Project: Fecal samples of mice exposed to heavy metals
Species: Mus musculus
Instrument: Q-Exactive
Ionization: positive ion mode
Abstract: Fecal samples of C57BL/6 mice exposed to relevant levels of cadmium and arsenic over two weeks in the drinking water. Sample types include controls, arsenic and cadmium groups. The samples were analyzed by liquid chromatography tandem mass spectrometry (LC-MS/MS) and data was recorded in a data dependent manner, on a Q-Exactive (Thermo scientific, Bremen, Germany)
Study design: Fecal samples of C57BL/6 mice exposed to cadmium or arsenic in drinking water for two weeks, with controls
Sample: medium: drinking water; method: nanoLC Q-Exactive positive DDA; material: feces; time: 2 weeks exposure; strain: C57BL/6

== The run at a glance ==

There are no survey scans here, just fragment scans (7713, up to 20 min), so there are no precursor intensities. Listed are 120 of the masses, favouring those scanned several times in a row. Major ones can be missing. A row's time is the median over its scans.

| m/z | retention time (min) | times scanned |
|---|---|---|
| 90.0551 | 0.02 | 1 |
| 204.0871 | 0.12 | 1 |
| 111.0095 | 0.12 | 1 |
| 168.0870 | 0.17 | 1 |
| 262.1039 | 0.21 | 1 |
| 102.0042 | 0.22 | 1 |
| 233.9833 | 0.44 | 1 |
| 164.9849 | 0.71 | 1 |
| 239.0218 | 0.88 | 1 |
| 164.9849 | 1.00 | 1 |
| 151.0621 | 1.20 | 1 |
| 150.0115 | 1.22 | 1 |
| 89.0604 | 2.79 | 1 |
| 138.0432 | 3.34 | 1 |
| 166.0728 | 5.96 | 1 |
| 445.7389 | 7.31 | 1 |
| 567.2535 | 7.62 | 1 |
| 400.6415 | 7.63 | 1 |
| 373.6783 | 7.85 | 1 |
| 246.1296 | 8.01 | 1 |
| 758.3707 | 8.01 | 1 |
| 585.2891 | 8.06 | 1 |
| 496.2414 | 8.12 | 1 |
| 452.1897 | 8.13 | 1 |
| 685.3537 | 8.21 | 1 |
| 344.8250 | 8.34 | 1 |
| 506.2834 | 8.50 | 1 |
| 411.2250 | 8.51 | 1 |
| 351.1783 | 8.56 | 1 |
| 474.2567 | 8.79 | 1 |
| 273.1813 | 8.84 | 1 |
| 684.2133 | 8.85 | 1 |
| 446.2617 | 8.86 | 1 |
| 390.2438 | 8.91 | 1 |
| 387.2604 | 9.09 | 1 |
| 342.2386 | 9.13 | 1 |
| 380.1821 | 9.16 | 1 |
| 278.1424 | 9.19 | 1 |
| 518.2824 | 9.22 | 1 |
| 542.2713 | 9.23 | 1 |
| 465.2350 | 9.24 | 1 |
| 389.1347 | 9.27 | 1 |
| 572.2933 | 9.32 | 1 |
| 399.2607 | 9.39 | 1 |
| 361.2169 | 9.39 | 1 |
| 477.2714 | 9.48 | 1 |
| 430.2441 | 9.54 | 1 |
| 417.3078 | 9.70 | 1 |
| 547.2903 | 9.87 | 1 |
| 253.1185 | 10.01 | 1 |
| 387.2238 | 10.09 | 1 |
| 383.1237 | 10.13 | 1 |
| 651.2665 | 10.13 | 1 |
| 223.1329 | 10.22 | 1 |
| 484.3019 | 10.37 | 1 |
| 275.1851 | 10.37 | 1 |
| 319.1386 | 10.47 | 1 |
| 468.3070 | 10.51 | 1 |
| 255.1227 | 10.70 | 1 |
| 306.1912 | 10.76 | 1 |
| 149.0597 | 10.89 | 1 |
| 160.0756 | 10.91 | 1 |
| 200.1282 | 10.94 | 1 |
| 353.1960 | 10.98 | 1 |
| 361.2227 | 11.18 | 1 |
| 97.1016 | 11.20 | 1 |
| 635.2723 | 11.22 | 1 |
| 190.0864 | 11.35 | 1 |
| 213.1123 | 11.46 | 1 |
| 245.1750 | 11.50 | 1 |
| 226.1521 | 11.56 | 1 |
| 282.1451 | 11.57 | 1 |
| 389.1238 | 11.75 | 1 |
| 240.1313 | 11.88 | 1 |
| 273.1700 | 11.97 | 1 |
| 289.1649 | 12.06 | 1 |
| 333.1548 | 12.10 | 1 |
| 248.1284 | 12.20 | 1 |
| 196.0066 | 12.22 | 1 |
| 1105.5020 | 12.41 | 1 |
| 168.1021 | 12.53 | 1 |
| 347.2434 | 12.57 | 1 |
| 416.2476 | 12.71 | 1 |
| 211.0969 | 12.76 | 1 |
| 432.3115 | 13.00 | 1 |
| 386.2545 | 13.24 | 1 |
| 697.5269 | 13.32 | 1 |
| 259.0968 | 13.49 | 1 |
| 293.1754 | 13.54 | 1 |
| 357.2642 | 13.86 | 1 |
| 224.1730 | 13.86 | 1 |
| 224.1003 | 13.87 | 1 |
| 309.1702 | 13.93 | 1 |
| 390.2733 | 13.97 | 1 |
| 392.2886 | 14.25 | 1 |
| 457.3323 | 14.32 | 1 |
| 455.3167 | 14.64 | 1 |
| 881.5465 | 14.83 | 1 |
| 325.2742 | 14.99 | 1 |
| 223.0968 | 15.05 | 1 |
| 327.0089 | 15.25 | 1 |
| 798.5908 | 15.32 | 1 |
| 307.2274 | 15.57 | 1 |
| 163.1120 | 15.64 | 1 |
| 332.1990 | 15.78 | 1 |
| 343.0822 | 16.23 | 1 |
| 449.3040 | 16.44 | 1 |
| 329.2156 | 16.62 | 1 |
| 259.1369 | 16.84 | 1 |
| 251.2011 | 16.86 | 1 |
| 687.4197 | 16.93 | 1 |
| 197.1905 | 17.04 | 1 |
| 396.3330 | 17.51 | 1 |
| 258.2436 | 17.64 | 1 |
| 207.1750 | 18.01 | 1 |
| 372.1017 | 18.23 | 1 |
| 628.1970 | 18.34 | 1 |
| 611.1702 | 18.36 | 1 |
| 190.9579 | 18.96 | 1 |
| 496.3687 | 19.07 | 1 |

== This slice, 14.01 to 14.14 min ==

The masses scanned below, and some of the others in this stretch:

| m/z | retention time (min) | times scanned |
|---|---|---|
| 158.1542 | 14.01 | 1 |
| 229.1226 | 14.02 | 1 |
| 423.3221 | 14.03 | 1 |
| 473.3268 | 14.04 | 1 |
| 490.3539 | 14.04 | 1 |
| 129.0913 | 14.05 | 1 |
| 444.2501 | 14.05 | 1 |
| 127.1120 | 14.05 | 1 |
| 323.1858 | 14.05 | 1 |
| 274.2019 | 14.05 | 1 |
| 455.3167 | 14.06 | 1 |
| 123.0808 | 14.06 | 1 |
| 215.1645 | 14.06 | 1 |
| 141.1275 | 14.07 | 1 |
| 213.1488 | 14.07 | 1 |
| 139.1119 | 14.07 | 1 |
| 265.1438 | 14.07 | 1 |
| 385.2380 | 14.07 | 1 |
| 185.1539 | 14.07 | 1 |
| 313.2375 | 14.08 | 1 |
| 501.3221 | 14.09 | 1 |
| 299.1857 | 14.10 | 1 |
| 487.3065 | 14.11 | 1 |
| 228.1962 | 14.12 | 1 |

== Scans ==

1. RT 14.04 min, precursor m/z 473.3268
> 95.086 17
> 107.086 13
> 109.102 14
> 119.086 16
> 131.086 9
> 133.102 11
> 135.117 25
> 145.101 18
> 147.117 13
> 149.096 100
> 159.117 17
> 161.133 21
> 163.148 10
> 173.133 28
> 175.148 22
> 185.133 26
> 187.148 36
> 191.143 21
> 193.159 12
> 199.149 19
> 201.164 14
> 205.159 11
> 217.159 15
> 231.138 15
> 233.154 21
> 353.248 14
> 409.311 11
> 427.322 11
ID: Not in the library, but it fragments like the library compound (C=C(C)C1CCC2(C(=O)O)CCC3(C)C(CCC4C5(C)CCC(=O)C(C)(C)C5C(O)CC43C)C12) offset by +1.9793 = +O -CH2. That gives C29H44O5 ([M+H]+). The link is tentative.
Assigned peaks:
  409.311 C28H41O2+ (CH2O2 + H2O lost)
  233.154 C15H21O2+
  217.159 C15H21O+
  205.159 C14H21O+
  201.164 C15H21+
  199.149 C15H19+
  193.159 C13H21O+
  191.143 C13H19O+
  187.148 C14H19+
  185.133 C14H17+
  175.148 C13H19+
  173.133 C13H17+
  163.148 C12H19+
  161.133 C12H17+
  159.117 C12H15+
  149.096 C10H13O+
  147.117 C11H15+
  145.101 C11H13+
  135.117 C10H15+
  133.102 C10H13+
  131.086 C10H11+
  119.086 C9H11+
  109.102 C8H13+
  107.086 C8H11+
  95.086 C7H11+

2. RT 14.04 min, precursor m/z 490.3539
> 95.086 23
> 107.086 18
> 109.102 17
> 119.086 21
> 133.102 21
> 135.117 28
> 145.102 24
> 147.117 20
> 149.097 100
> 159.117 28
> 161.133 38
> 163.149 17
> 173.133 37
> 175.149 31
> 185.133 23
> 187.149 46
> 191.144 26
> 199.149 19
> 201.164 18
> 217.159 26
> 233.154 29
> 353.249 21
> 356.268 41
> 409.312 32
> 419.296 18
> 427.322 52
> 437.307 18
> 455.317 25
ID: Composition C29H48NO5+; not identified further. Confidence 0.94.
Assigned peaks:
  455.317 C29H43O4+ (H2O + NH3 lost)
  437.307 C29H41O3+ (2 H2O + NH3 lost)
  427.322 C28H43O3+ (CH5NO2 lost)
  419.296 C29H39O2+
  409.312 C28H41O2+
  233.154 C15H21O2+
  217.159 C15H21O+
  201.164 C15H21+
  199.149 C15H19+
  191.144 C13H19O+
  187.149 C14H19+
  185.133 C14H17+
  175.149 C13H19+
  173.133 C13H17+
  163.149 C12H19+
  161.133 C12H17+
  159.117 C12H15+
  149.097 C10H13O+
  147.117 C11H15+
  145.102 C11H13+
  135.117 C10H15+
  133.102 C10H13+
  119.086 C9H11+
  109.102 C8H13+
  107.086 C8H11+
  95.086 C7H11+

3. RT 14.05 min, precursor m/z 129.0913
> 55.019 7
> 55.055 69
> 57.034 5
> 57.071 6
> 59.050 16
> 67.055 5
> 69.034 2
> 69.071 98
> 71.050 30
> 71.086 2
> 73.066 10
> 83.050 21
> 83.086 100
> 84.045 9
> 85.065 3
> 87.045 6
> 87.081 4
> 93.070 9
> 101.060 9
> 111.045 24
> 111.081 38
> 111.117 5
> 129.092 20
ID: Likely formula C7H12O2 ([M+H]+, ion C7H13O2+). Confidence 0.90.
Assigned peaks:
  129.092 C7H13O2+ precursor
  111.081 C7H11O+ (H2O lost)
  101.060 C5H9O2+ (C2H4 lost)
  93.070 C7H9+ (2 H2O lost)
  87.045 C4H7O2+ (C3H6 lost)
  83.086 C6H11+ (CH2O2 lost)
  83.050 C5H7O+ (C2H6O lost)
  73.066 C4H9O+ (C3H4O lost)
  71.050 C4H7O+ (C3H6O lost)
  69.071 C5H9+ (C2H4O2 lost)
  67.055 C5H7+ (C2H6O2 lost)
  59.050 C3H7O+ (C4H6O lost)
  57.071 C4H9+ (C3H4O2 lost)
  57.034 C3H5O+ (C4H8O lost)
  55.055 C4H7+ (C3H6O2 lost)
  55.019 C3H3O+ (C4H10O lost)

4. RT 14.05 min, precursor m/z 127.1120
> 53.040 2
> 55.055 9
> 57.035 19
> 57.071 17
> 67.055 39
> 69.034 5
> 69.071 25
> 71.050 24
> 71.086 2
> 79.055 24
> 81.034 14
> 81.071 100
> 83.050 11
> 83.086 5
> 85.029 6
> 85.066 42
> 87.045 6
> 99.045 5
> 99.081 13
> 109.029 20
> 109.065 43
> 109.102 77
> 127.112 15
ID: Composition C8H15O+; not identified further. Confidence 1.00.
Assigned peaks:
  127.112 C8H15O+ precursor
  109.102 C8H13+ (H2O lost)
  99.081 C6H11O+ (C2H4 lost)
  85.066 C5H9O+ (C3H6 lost)
  83.086 C6H11+ (C2H4O lost)
  83.050 C5H7O+ (C3H8 lost)
  81.071 C6H9+ (C2H6O lost)
  79.055 C6H7+
  71.050 C4H7O+ (C4H8 lost)
  69.071 C5H9+ (C3H6O lost)
  69.034 C4H5O+ (C4H10 lost)
  67.055 C5H7+ (C3H8O lost)
  57.071 C4H9+ (C4H6O lost)
  57.035 C3H5O+ (C5H10 lost)
  55.055 C4H7+ (C4H8O lost)

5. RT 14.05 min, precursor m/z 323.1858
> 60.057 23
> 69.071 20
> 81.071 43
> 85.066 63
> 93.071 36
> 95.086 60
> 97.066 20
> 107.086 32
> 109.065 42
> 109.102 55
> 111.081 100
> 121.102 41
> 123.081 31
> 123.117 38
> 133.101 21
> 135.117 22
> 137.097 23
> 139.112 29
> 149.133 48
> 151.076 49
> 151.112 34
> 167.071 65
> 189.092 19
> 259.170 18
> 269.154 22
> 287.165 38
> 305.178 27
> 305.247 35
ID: Composition C18H27O5+; not identified further. Confidence 0.98.
Assigned peaks:
  287.165 C18H23O3+ (2 H2O lost)
  269.154 C18H21O2+ (3 H2O lost)
  259.170 C17H23O2+ (CH2O2 + H2O lost)
  189.092 C12H13O2+
  167.071 C9H11O3+
  151.112 C10H15O+
  151.076 C9H11O2+
  149.133 C11H17+
  139.112 C9H15O+
  137.097 C9H13O+
  135.117 C10H15+
  133.101 C10H13+
  123.117 C9H15+
  123.081 C8H11O+
  121.102 C9H13+
  111.081 C7H11O+
  109.102 C8H13+
  109.065 C7H9O+
  107.086 C8H11+
  97.066 C6H9O+
  95.086 C7H11+
  93.071 C7H9+
  85.066 C5H9O+
  81.071 C6H9+
  69.071 C5H9+

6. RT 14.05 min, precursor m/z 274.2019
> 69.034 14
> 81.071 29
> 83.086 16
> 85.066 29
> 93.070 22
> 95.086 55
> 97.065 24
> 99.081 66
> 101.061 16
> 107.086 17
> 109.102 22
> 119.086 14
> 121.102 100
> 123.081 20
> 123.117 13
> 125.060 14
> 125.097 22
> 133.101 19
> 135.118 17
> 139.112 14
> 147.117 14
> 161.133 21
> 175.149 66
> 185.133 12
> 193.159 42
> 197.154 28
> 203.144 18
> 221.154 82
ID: Composition C14H28NO4+; not identified further. Confidence 1.00.
Assigned peaks:
  221.154 C14H21O2+ (2 H2O + NH3 lost)
  203.144 C14H19O+
  197.154 C12H21O2+ (C2H7NO2 lost)
  193.159 C13H21O+
  185.133 C14H17+
  175.149 C13H19+
  161.133 C12H17+
  147.117 C11H15+
  139.112 C9H15O+
  135.118 C10H15+
  133.101 C10H13+
  125.097 C8H13O+
  125.060 C7H9O2+
  123.117 C9H15+
  123.081 C8H11O+
  121.102 C9H13+
  119.086 C9H11+
  109.102 C8H13+
  107.086 C8H11+
  101.061 C5H9O2+
  99.081 C6H11O+
  97.065 C6H9O+
  95.086 C7H11+
  93.070 C7H9+
  85.066 C5H9O+
  83.086 C6H11+
  81.071 C6H9+
  69.034 C4H5O+

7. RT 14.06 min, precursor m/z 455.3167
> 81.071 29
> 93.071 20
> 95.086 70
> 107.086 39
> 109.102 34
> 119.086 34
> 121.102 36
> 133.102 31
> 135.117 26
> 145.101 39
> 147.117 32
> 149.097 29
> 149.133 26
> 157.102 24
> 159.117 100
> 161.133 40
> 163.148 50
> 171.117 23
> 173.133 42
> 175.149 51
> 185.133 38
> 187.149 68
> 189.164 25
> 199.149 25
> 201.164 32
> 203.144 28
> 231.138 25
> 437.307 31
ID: Level 3: related to the [M+H-H2O]+ ion of Asiatic Acid, CC1CCC2(C(=O)O)CCC3(C)C(=CCC4C5(C)CC(O)C(O)C(C)(CO)C5CCC43C)C2C1C, with -CH4 (-16.0313 Da). That gives C29H43O4+. The link is tentative.
Assigned peaks:
  437.307 C29H41O3+ (H2O lost)
  231.138 C15H19O2+
  203.144 C14H19O+
  201.164 C15H21+
  199.149 C15H19+
  189.164 C14H21+
  187.149 C14H19+
  185.133 C14H17+
  175.149 C13H19+
  173.133 C13H17+
  171.117 C13H15+
  163.148 C12H19+
  161.133 C12H17+
  159.117 C12H15+
  157.102 C12H13+
  149.133 C11H17+
  147.117 C11H15+
  145.101 C11H13+
  135.117 C10H15+
  133.102 C10H13+
  121.102 C9H13+
  119.086 C9H11+
  109.102 C8H13+
  107.086 C8H11+
  95.086 C7H11+
  93.071 C7H9+
  81.071 C6H9+

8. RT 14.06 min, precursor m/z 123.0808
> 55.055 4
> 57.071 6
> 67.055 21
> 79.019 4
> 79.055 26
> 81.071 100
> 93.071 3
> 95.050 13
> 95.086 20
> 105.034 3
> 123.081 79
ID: Likely formula C8H10O ([M+H]+, ion C8H11O+). Confidence 0.99.
Candidates for C8H10O [M+H]+, with the chance of each:
  4-Ethylphenol, CCc1ccc(O)cc1 (0.14)
  1-Phenylethanol, CC(O)c1ccccc1 (0.07)
  2-Ethylphenol, CCc1ccccc1O (0.04)
  2-Methylbenzyl alcohol, Cc1ccccc1CO (0.03)
  none of these (0.72)
Assigned peaks:
  123.081 C8H11O+ precursor
  95.086 C7H11+ (CO lost)
  95.050 C6H7O+ (C2H4 lost)
  81.071 C6H9+ (C2H2O lost)
  79.055 C6H7+ (C2H4O lost)
  67.055 C5H7+ (C3H4O lost)
  57.071 C4H9+ (C4H2O lost)

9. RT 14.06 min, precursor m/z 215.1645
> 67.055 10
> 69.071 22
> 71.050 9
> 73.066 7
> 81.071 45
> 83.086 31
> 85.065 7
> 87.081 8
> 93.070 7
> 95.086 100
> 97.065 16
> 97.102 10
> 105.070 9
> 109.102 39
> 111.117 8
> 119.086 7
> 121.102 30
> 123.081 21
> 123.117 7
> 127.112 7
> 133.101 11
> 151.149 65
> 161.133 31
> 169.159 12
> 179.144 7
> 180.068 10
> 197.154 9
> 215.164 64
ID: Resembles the [M+H-H2O]+ spectrum of Dodecanedioic acid (O=C(O)CCCCCCCCCCC(=O)O, m/z 213.1485); the precursor differs by +H2. Ion formula C12H23O3+. Probably two more hydrogens (a reduced form); the site is not known. The scaffold is a hypothesis.
Assigned peaks:
  215.164 C12H23O3+ precursor
  169.159 C11H21O+ (CH2O2 lost)
  161.133 C12H17+ (3 H2O lost)
  151.149 C11H19+ (CH2O2 + H2O lost)
  133.101 C10H13+
  127.112 C8H15O+ (C4H8O2 lost)
  123.117 C9H15+ (C3H8O3 lost)
  121.102 C9H13+
  119.086 C9H11+
  111.117 C8H15+
  109.102 C8H13+
  105.070 C8H9+
  97.102 C7H13+
  97.065 C6H9O+
  95.086 C7H11+
  93.070 C7H9+
  87.081 C5H11O+
  85.065 C5H9O+
  83.086 C6H11+
  81.071 C6H9+
  73.066 C4H9O+
  71.050 C4H7O+
  69.071 C5H9+
  67.055 C5H7+

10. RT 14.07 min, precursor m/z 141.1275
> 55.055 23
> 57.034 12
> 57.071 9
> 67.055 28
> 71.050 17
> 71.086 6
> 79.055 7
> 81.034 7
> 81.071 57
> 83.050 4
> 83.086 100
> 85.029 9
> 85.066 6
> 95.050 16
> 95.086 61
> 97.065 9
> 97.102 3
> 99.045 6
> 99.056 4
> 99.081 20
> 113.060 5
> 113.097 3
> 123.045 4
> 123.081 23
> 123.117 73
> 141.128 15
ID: Composition C9H17O+; not identified further. Confidence 1.00.
Assigned peaks:
  141.128 C9H17O+ precursor
  123.117 C9H15+ (H2O lost)
  99.081 C6H11O+ (C3H6 lost)
  97.065 C6H9O+ (C3H8 lost)
  95.086 C7H11+ (C2H6O lost)
  85.066 C5H9O+ (C4H8 lost)
  83.086 C6H11+ (C3H6O lost)
  83.050 C5H7O+ (C4H10 lost)
  81.071 C6H9+ (C3H8O lost)
  79.055 C6H7+
  71.086 C5H11+ (C4H6O lost)
  71.050 C4H7O+ (C5H10 lost)
  67.055 C5H7+ (C4H10O lost)
  57.071 C4H9+ (C5H8O lost)
  57.034 C3H5O+ (C6H12 lost)
  55.055 C4H7+ (C5H10O lost)

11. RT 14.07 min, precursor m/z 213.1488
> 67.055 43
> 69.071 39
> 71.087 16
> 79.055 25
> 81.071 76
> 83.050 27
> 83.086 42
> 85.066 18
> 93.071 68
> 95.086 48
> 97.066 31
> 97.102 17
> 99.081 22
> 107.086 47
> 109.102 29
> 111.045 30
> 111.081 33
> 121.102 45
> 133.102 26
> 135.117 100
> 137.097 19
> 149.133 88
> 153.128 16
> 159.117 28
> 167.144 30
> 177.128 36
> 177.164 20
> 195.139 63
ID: Composition C12H21O3+; not identified further. Confidence 1.00.
Assigned peaks:
  195.139 C12H19O2+ (H2O lost)
  177.128 C12H17O+ (2 H2O lost)
  167.144 C11H19O+ (CH2O2 lost)
  159.117 C12H15+ (3 H2O lost)
  153.128 C10H17O+ (C2H4O2 lost)
  149.133 C11H17+ (CH2O2 + H2O lost)
  137.097 C9H13O+ (C3H8O2 lost)
  135.117 C10H15+ (C2H6O3 lost)
  133.102 C10H13+
  121.102 C9H13+ (C3H8O3 lost)
  111.081 C7H11O+
  111.045 C6H7O2+
  109.102 C8H13+
  107.086 C8H11+
  99.081 C6H11O+
  97.102 C7H13+
  97.066 C6H9O+
  95.086 C7H11+
  93.071 C7H9+
  85.066 C5H9O+
  83.086 C6H11+
  83.050 C5H7O+
  81.071 C6H9+
  79.055 C6H7+
  71.087 C5H11+
  69.071 C5H9+
  67.055 C5H7+

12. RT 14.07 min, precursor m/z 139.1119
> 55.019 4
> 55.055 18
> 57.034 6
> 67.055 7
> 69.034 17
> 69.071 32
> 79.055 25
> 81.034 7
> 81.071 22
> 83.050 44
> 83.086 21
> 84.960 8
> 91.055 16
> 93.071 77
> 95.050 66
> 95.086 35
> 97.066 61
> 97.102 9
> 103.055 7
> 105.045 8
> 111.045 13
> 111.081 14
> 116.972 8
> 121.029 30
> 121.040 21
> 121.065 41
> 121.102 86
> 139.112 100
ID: Composition C9H15O+; not identified further. Confidence 1.00.
Assigned peaks:
  139.112 C9H15O+ precursor
  121.102 C9H13+ (H2O lost)
  111.081 C7H11O+ (C2H4 lost)
  97.102 C7H13+ (C2H2O lost)
  97.066 C6H9O+ (C3H6 lost)
  95.086 C7H11+ (C2H4O lost)
  95.050 C6H7O+ (C3H8 lost)
  93.071 C7H9+ (C2H6O lost)
  91.055 C7H7+
  83.086 C6H11+ (C3H4O lost)
  83.050 C5H7O+ (C4H8 lost)
  81.071 C6H9+ (C3H6O lost)
  81.034 C5H5O+ (C4H10 lost)
  79.055 C6H7+ (C3H8O lost)
  69.071 C5H9+ (C4H6O lost)
  69.034 C4H5O+ (C5H10 lost)
  67.055 C5H7+ (C4H8O lost)
  57.034 C3H5O+ (C6H10 lost)
  55.055 C4H7+ (C5H8O lost)
  55.019 C3H3O+ (C6H12 lost)

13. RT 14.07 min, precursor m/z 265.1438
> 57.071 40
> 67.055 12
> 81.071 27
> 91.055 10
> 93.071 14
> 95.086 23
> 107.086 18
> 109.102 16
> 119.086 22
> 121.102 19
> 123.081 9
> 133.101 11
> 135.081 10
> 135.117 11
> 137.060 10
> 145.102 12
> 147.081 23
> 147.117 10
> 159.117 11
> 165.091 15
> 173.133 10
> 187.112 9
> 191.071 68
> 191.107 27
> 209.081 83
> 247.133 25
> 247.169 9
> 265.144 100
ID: Composition C15H21O4+; not identified further. Confidence 1.00.
Assigned peaks:
  265.144 C15H21O4+ precursor
  247.133 C15H19O3+ (H2O lost)
  209.081 C11H13O4+ (C4H8 lost)
  191.107 C12H15O2+ (C3H6O2 lost)
  191.071 C11H11O3+ (C4H10O lost)
  187.112 C13H15O+ (C2H6O3 lost)
  173.133 C13H17+ (C2H4O4 lost)
  165.091 C10H13O2+
  159.117 C12H15+
  147.117 C11H15+
  147.081 C10H11O+
  145.102 C11H13+
  137.060 C8H9O2+
  135.117 C10H15+
  135.081 C9H11O+
  133.101 C10H13+
  123.081 C8H11O+
  121.102 C9H13+
  119.086 C9H11+
  109.102 C8H13+
  107.086 C8H11+
  95.086 C7H11+
  93.071 C7H9+
  91.055 C7H7+
  81.071 C6H9+
  67.055 C5H7+
  57.071 C4H9+

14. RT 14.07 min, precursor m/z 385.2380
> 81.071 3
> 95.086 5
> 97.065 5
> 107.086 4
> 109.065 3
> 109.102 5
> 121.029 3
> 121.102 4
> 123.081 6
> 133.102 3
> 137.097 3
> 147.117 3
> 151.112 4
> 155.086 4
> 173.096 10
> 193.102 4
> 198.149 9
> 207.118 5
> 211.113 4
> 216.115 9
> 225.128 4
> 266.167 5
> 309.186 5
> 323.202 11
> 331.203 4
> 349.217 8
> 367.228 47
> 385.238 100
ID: Composition C24H33O4+; not identified further. Confidence 0.97.
Assigned peaks:
  385.238 C24H33O4+ precursor
  367.228 C24H31O3+ (H2O lost)
  349.217 C24H29O2+ (2 H2O lost)
  323.202 C22H27O2+ (C2H6O2 lost)
  309.186 C21H25O2+ (C3H8O2 lost)
  266.167 C19H22O+•
  225.128 C16H17O+
  216.115 C14H16O2+•
  211.113 C15H15O+
  207.118 C16H15+
  193.102 C15H13+
  173.096 C12H13O+
  155.086 C12H11+
  151.112 C10H15O+
  147.117 C11H15+
  137.097 C9H13O+
  133.102 C10H13+
  123.081 C8H11O+
  121.102 C9H13+
  121.029 C7H5O2+
  109.102 C8H13+
  109.065 C7H9O+
  107.086 C8H11+
  97.065 C6H9O+
  95.086 C7H11+
  81.071 C6H9+

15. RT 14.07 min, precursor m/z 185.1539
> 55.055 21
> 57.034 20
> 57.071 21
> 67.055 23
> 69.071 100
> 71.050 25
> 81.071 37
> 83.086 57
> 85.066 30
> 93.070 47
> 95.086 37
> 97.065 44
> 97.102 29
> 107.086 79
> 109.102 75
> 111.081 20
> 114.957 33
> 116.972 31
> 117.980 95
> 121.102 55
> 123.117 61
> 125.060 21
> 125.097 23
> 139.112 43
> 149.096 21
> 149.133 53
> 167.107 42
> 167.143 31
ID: Likely formula C11H20O2 ([M+H]+, ion C11H21O2+). Confidence 0.95.
Assigned peaks:
  167.143 C11H19O+ (H2O lost)
  149.133 C11H17+ (2 H2O lost)
  139.112 C9H15O+ (C2H6O lost)
  125.097 C8H13O+ (C3H8O lost)
  123.117 C9H15+ (C2H6O2 lost)
  121.102 C9H13+
  111.081 C7H11O+ (C4H10O lost)
  109.102 C8H13+ (C3H8O2 lost)
  107.086 C8H11+
  97.102 C7H13+ (C4H8O2 lost)
  97.065 C6H9O+ (C5H12O lost)
  95.086 C7H11+ (C4H10O2 lost)
  93.070 C7H9+
  85.066 C5H9O+
  83.086 C6H11+
  81.071 C6H9+
  71.050 C4H7O+
  69.071 C5H9+
  67.055 C5H7+
  57.071 C4H9+
  57.034 C3H5O+
  55.055 C4H7+

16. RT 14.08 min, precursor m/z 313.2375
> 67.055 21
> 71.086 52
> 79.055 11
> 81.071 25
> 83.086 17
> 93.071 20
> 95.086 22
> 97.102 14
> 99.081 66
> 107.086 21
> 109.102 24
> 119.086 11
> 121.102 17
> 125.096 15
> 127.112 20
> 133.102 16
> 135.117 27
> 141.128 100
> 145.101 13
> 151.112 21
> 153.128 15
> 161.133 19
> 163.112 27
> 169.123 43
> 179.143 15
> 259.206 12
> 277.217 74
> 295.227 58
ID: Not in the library, but it fragments like FA 18:2;O offset by +15.9949 = +O. Formula C18H32O4, [M+H]+. The formula is firmer than the structure.
Assigned peaks:
  295.227 C18H31O3+ (H2O lost)
  277.217 C18H29O2+ (2 H2O lost)
  259.206 C18H27O+ (3 H2O lost)
  179.143 C12H19O+
  169.123 C10H17O2+
  163.112 C11H15O+
  161.133 C12H17+
  153.128 C10H17O+
  151.112 C10H15O+
  145.101 C11H13+
  135.117 C10H15+
  133.102 C10H13+
  127.112 C8H15O+
  125.096 C8H13O+
  121.102 C9H13+
  119.086 C9H11+
  109.102 C8H13+
  107.086 C8H11+
  99.081 C6H11O+
  97.102 C7H13+
  95.086 C7H11+
  93.071 C7H9+
  83.086 C6H11+
  81.071 C6H9+
  79.055 C6H7+
  71.086 C5H11+
  67.055 C5H7+

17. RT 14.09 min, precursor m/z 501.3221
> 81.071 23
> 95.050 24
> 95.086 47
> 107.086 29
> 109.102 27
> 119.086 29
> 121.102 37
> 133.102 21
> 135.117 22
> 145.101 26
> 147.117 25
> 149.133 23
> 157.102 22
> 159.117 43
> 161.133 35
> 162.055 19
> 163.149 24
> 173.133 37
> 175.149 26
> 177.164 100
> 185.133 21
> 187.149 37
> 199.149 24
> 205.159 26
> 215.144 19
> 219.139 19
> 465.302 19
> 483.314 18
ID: Composition C30H45O6+; not identified further. Confidence 1.00.
Assigned peaks:
  483.314 C30H43O5+ (H2O lost)
  465.302 C30H41O4+ (2 H2O lost)
  219.139 C14H19O2+
  215.144 C15H19O+
  205.159 C14H21O+
  199.149 C15H19+
  187.149 C14H19+
  185.133 C14H17+
  177.164 C13H21+
  175.149 C13H19+
  173.133 C13H17+
  163.149 C12H19+
  161.133 C12H17+
  159.117 C12H15+
  157.102 C12H13+
  149.133 C11H17+
  147.117 C11H15+
  145.101 C11H13+
  135.117 C10H15+
  133.102 C10H13+
  121.102 C9H13+
  119.086 C9H11+
  109.102 C8H13+
  107.086 C8H11+
  95.086 C7H11+
  95.050 C6H7O+
  81.071 C6H9+

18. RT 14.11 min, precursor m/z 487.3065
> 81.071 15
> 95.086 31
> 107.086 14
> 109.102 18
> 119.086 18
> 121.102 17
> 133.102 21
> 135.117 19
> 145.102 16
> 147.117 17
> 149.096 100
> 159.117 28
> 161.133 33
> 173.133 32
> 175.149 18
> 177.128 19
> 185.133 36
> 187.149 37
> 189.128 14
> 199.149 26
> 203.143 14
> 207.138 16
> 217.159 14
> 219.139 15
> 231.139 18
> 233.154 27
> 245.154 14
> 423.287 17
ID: Composition C29H43O6+; not identified further. Confidence 1.00.
Assigned peaks:
  245.154 C16H21O2+
  233.154 C15H21O2+
  231.139 C15H19O2+
  219.139 C14H19O2+
  217.159 C15H21O+
  207.138 C13H19O2+
  203.143 C14H19O+
  199.149 C15H19+
  189.128 C13H17O+
  187.149 C14H19+
  185.133 C14H17+
  177.128 C12H17O+
  175.149 C13H19+
  173.133 C13H17+
  161.133 C12H17+
  159.117 C12H15+
  149.096 C10H13O+
  147.117 C11H15+
  145.102 C11H13+
  135.117 C10H15+
  133.102 C10H13+
  121.102 C9H13+
  119.086 C9H11+
  109.102 C8H13+
  107.086 C8H11+
  95.086 C7H11+
  81.071 C6H9+

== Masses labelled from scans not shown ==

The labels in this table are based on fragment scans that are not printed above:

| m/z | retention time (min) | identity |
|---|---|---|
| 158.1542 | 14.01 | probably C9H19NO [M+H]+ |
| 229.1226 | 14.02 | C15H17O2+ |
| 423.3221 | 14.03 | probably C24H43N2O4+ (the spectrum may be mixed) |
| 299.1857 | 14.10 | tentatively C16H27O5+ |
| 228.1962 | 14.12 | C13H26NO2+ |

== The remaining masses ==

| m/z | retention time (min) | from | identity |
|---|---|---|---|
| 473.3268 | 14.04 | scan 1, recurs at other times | probably C29H44O5 [M+H]+ (perhaps background, or a peak's tail) |
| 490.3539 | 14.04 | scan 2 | C29H48NO5+ |
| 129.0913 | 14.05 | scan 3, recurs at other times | probably C7H12O2 [M+H]+ (perhaps background, or a peak's tail) |
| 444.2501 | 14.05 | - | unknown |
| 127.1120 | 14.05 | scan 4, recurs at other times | C8H15O+ (perhaps background, or a peak's tail) |
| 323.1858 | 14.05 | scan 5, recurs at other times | C18H27O5+ (perhaps background, or a peak's tail) |
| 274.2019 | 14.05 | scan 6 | C14H28NO4+ |
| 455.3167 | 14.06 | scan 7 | C29H43O4+ |
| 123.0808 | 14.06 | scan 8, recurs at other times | probably C8H10O [M+H]+ (perhaps background, or a peak's tail) |
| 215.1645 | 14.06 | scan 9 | C12H23O3+ |
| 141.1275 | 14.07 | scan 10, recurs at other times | C9H17O+ (perhaps background, or a peak's tail) |
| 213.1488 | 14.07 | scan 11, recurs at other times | C12H21O3+ (perhaps background, or a peak's tail) |
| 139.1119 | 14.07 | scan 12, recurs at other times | C9H15O+ (perhaps background, or a peak's tail) |
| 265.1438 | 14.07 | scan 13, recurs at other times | C15H21O4+ (perhaps background, or a peak's tail) |
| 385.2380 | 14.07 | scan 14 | C24H33O4+ |
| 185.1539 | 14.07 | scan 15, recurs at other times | probably C11H20O2 [M+H]+ (perhaps background, or a peak's tail) |
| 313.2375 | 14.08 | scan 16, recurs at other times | probably C18H32O4 [M+H]+ (perhaps background, or a peak's tail) |
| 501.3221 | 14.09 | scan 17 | C30H45O6+ |
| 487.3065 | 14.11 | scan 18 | C29H43O6+ |